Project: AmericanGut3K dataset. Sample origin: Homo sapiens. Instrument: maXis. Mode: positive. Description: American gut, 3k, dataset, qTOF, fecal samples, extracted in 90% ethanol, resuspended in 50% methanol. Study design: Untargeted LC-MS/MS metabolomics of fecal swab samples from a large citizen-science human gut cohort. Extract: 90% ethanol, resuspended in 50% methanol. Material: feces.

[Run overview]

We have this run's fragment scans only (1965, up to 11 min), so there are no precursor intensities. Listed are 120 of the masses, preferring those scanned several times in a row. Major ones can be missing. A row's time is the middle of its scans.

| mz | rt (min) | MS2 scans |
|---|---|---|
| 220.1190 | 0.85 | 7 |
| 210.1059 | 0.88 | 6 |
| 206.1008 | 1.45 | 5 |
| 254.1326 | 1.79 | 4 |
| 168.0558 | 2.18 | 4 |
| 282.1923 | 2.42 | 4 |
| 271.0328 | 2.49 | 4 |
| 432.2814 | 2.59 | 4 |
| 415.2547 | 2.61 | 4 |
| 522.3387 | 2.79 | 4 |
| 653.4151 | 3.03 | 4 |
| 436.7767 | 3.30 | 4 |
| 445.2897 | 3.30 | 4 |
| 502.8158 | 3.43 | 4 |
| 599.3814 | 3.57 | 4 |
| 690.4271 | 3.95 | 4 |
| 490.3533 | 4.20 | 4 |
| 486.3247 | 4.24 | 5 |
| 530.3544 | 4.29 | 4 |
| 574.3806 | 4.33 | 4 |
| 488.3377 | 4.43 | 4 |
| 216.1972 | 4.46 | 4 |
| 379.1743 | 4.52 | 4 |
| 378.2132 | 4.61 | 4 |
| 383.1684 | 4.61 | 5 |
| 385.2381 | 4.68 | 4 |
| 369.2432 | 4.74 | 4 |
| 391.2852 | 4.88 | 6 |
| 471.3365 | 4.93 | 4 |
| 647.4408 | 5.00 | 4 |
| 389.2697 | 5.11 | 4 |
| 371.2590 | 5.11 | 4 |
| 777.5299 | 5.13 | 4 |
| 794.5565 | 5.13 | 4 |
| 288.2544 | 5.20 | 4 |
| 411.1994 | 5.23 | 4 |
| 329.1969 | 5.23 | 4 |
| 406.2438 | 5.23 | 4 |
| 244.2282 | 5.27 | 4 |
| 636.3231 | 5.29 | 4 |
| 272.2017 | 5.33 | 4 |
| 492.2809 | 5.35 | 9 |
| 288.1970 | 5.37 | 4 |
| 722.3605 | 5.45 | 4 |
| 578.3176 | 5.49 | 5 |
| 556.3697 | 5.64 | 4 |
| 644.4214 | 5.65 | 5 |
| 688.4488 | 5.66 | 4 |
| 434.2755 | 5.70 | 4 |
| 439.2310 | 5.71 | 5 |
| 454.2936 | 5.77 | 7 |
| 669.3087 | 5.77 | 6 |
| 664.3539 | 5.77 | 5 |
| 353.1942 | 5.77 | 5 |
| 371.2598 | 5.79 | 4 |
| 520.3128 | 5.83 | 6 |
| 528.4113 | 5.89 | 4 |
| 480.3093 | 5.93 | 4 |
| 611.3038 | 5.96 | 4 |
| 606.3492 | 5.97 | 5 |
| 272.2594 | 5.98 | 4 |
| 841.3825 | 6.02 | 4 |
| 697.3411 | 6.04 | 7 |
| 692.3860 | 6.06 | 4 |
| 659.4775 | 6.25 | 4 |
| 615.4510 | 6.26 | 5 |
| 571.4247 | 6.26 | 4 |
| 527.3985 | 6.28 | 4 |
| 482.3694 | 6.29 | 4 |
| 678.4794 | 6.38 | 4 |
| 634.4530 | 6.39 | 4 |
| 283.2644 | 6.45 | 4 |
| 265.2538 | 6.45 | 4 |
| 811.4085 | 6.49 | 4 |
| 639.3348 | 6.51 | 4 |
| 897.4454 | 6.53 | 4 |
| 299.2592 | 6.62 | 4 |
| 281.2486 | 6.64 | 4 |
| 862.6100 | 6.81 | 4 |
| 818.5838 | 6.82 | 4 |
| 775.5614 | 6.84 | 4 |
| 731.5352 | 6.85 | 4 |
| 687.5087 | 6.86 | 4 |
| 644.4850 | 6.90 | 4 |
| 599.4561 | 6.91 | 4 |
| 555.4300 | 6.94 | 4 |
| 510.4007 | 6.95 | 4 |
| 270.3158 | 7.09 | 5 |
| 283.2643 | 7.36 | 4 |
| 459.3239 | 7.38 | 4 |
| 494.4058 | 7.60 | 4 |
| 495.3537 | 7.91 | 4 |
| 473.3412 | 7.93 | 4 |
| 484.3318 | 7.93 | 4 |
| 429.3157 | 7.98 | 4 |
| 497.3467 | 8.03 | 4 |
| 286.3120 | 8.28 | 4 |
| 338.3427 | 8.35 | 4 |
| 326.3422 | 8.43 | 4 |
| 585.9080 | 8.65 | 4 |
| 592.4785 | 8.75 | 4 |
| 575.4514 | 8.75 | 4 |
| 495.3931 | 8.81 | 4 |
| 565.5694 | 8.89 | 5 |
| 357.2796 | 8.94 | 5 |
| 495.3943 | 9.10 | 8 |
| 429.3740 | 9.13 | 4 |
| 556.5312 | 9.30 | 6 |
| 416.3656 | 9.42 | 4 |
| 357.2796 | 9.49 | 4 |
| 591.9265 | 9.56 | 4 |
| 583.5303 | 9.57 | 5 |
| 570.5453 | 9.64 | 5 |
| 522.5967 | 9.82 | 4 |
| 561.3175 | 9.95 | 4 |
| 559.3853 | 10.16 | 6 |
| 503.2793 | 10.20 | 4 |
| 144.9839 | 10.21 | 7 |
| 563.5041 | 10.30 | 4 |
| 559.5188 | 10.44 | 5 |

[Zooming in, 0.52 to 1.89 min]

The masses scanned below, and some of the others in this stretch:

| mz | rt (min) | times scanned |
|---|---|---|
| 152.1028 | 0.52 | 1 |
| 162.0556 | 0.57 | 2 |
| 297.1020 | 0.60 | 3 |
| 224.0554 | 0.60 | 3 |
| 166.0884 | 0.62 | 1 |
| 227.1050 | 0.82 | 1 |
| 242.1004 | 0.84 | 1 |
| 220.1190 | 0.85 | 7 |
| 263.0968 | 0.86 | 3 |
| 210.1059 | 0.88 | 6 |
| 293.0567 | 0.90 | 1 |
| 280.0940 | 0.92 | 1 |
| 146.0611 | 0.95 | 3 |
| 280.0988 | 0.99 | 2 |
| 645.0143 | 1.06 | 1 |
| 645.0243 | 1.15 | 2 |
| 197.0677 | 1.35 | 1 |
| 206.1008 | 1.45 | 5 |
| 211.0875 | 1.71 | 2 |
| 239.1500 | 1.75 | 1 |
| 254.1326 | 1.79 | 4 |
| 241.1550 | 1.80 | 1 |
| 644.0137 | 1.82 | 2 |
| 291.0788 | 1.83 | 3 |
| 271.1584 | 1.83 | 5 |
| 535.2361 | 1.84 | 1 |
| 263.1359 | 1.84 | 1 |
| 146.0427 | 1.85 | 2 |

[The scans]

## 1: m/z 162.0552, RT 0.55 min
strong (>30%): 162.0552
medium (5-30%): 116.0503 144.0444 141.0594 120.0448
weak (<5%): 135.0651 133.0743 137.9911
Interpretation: Composition C9H8NO2+; not identified further. This scan alone may not settle the call.

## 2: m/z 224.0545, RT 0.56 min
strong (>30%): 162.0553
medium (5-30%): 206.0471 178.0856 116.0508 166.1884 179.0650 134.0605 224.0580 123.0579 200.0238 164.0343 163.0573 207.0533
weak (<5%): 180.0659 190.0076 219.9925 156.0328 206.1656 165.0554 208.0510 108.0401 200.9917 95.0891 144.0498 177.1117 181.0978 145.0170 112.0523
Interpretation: Ion C10H10NO5+, likely [M+H]+ of C10H9NO5; structure open. Confidence 0.74.
Peak formulas, by exact mass: 134.0605 C8H8NO+ (loss of C2H2O4); 162.0553 C9H8NO2+ (loss of CH2O3); 164.0343 C8H6NO3+ (loss of C2H4O2); 180.0659 C9H10NO3+ (loss of CO2)

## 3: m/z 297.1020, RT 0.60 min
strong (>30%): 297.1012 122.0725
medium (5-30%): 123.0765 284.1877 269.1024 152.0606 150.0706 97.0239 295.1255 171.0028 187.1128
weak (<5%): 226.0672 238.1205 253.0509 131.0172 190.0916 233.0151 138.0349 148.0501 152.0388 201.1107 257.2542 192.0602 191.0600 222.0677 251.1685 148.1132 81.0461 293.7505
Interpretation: Best ion formula, uncertain: C12H17N4O3S+. This scan alone may not settle the call. Confidence 0.76.
Peak formulas, by exact mass: 122.0725 C8H10O+•; 148.0501 C7H6N3O+ (loss of C5H11NO2S); 191.0600 C5H11N4O2S+ (loss of C7H6O); 222.0677 C10H12N3OS+ (loss of C2H5NO2); 297.1012 C12H17N4O3S+ (precursor)

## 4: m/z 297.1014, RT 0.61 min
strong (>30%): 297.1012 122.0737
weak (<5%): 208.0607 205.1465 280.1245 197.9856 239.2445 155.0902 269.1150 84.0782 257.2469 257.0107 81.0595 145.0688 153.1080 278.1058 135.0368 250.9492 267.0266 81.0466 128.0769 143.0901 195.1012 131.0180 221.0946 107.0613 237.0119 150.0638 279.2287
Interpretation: Composition C12H17N4O3S+; not identified further. This scan alone may not settle the call. Confidence 0.95.
Peak formulas, by exact mass: 122.0737 C3H12N3S+ (loss of C9H5NO3); 145.0688 C7H13OS+ (loss of C5H4N4O2); 297.1012 C12H17N4O3S+ (precursor)

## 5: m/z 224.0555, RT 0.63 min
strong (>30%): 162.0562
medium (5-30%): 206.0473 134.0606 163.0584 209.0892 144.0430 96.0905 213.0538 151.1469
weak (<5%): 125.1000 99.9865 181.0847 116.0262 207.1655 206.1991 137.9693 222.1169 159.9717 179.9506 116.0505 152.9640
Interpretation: Composition C10H10NO5+; not identified further. This scan alone may not settle the call.

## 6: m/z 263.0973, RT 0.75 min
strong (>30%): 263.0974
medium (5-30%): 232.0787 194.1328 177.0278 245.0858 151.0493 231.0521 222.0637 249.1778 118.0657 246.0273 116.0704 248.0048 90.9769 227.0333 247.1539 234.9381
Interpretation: Best ion formula, uncertain: C12H15N4OS+. This scan alone may not settle the call.

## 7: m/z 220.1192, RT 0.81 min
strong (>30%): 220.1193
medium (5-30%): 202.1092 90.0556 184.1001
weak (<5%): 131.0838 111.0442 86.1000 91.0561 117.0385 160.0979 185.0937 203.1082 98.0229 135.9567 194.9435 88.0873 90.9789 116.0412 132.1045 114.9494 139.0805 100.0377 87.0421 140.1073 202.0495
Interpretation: Losses from the precursor: H2O to 202.1092. By mass alone: 140.1073 C8H14NO+, 90.0556 C3H8NO2+, 88.0873 C3H10N3+.

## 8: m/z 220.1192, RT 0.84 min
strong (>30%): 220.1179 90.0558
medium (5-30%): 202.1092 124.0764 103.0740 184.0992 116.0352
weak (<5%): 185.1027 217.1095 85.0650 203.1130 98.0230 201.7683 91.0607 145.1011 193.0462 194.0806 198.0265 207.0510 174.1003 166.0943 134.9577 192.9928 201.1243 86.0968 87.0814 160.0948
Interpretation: Composition C9H18NO5+; not identified further. This scan alone may not settle the call.

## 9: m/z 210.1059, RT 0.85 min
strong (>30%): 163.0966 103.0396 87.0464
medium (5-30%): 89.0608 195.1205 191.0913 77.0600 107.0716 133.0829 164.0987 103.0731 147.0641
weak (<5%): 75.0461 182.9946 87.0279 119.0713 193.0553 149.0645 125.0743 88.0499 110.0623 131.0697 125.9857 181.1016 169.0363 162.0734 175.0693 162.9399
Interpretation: Unassigned.

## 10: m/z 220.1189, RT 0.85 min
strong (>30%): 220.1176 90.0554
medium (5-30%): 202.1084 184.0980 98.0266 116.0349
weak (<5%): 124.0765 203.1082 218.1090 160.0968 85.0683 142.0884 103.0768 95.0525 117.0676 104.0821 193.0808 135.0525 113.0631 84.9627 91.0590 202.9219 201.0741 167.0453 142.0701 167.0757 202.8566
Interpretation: Likely pantothenic acid, CC(C)(CO)C(O)C(=O)NCCC(=O)O (C9H17NO5, [M+H]+). Confidence 0.87. Likely class: Organooxygen compounds. This scan alone may not settle the call.
Chance of each structure for C9H17NO5 [M+H]+: pantothenic acid, CC(C)(CO)C(O)C(=O)NCCC(=O)O, p=0.87; other, p=0.13
Peak formulas, by exact mass: 90.0554 C3H8NO2+ (loss of C6H10O3); 116.0349 C4H6NO3+ (*C(=O)NCCC(=O)O); 160.0968 C7H14NO3+ (*CNC(=O)C(O)C(C)(C)CO); 220.1176 C9H18NO5+ (precursor)

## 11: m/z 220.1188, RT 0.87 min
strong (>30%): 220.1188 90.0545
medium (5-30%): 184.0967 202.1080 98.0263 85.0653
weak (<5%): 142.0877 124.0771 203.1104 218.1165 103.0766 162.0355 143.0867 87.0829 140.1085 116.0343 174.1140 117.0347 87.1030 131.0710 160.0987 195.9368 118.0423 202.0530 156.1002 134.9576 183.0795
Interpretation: Likely pantothenic acid, CC(C)(CO)C(O)C(=O)NCCC(=O)O (C9H17NO5, [M+H]+). Confidence 0.86. Likely class: Organooxygen compounds. This scan alone may not settle the call.
Chance of each structure for C9H17NO5 [M+H]+: pantothenic acid, CC(C)(CO)C(O)C(=O)NCCC(=O)O, p=0.86; other, p=0.14
Peak formulas, by exact mass: 85.0653 C5H9O+ (loss of C4H9NO4); 90.0545 C3H8NO2+ (loss of C6H10O3); 116.0343 C4H6NO3+ (*C(=O)NCCC(=O)O); 131.0710 C6H11O3+ (*C(=O)C(O)C(C)(C)CO); 184.0967 C9H14NO3+ (loss of 2 H2O); 202.1080 C9H16NO4+ (loss of H2O); 220.1188 C9H18NO5+ (precursor)

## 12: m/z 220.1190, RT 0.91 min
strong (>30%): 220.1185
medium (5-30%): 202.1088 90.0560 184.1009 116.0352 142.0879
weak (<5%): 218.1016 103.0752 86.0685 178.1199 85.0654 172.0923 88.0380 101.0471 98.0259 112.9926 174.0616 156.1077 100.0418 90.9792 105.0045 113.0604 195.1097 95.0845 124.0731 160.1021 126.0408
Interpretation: Composition C9H18NO5+; not identified further. This scan alone may not settle the call.

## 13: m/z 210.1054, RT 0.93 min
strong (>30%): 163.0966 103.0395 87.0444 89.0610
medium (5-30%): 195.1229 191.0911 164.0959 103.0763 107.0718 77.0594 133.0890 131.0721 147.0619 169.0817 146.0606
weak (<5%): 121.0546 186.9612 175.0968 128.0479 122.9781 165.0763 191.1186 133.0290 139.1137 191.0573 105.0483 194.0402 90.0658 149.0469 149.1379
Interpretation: No annotation.

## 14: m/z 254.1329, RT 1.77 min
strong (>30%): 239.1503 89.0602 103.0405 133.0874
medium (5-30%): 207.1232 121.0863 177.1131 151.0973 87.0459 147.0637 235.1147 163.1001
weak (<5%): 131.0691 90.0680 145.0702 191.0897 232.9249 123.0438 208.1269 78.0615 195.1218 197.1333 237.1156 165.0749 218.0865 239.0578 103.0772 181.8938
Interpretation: Unassigned.

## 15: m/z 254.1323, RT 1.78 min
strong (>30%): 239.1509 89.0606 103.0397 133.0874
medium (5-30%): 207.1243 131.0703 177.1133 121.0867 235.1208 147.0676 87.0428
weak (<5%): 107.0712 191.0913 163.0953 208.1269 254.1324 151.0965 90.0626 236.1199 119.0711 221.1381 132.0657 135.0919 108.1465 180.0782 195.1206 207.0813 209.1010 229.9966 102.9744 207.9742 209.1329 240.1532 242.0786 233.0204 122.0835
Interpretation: By mass alone: 87.0428 C4H7O2+.

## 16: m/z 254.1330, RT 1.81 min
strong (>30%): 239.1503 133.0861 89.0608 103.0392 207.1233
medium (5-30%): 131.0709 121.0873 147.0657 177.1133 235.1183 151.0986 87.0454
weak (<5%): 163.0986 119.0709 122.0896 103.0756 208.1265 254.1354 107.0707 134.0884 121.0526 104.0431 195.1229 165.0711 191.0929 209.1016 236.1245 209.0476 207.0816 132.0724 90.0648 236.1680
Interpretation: By mass alone: 103.0392 C4H7O3+.

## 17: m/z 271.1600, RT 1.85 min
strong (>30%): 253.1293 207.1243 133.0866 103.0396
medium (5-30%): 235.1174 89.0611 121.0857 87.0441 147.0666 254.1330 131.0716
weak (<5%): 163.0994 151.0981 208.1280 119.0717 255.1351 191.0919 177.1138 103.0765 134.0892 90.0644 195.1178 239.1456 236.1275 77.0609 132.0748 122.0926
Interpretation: No confident match or formula.

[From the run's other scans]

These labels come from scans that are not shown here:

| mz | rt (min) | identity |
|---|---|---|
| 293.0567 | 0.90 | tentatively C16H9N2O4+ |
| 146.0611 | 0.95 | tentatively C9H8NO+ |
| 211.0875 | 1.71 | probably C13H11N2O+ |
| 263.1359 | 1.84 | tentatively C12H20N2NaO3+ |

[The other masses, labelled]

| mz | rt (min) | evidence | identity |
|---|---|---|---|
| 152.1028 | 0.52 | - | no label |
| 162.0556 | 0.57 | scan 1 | probably C9H8NO2+ |
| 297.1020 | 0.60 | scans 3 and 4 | tentatively C12H17N4O3S+ |
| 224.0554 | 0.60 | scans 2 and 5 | probably C10H9NO5 [M+H]+ |
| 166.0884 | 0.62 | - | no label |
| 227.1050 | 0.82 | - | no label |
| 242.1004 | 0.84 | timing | probably [M+Na]+ of the molecule that gives 220.1190 (likely pantothenic acid) |
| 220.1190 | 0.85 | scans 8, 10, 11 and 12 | likely pantothenic acid, C9H17NO5 [M+H]+ |
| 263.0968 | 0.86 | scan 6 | tentatively C12H15N4OS+ |
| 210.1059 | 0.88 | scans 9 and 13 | no label |
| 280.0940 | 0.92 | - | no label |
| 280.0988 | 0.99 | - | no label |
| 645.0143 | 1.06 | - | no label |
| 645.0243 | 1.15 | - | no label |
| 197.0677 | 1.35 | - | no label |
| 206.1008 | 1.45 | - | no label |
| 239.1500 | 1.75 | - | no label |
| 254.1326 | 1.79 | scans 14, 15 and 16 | no label |
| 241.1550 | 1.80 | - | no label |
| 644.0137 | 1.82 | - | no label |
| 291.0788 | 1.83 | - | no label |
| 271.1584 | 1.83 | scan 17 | no label |
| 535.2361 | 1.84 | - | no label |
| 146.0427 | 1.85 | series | probably an ethoxylated polymer, one of a series with steps of C2H4O |

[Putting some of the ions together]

- At 0.85 min, 2 masses probably come from one molecule, likely pantothenic acid (C9H17NO5): 220.1190 [M+H]+ and 242.1004 [M+Na]+.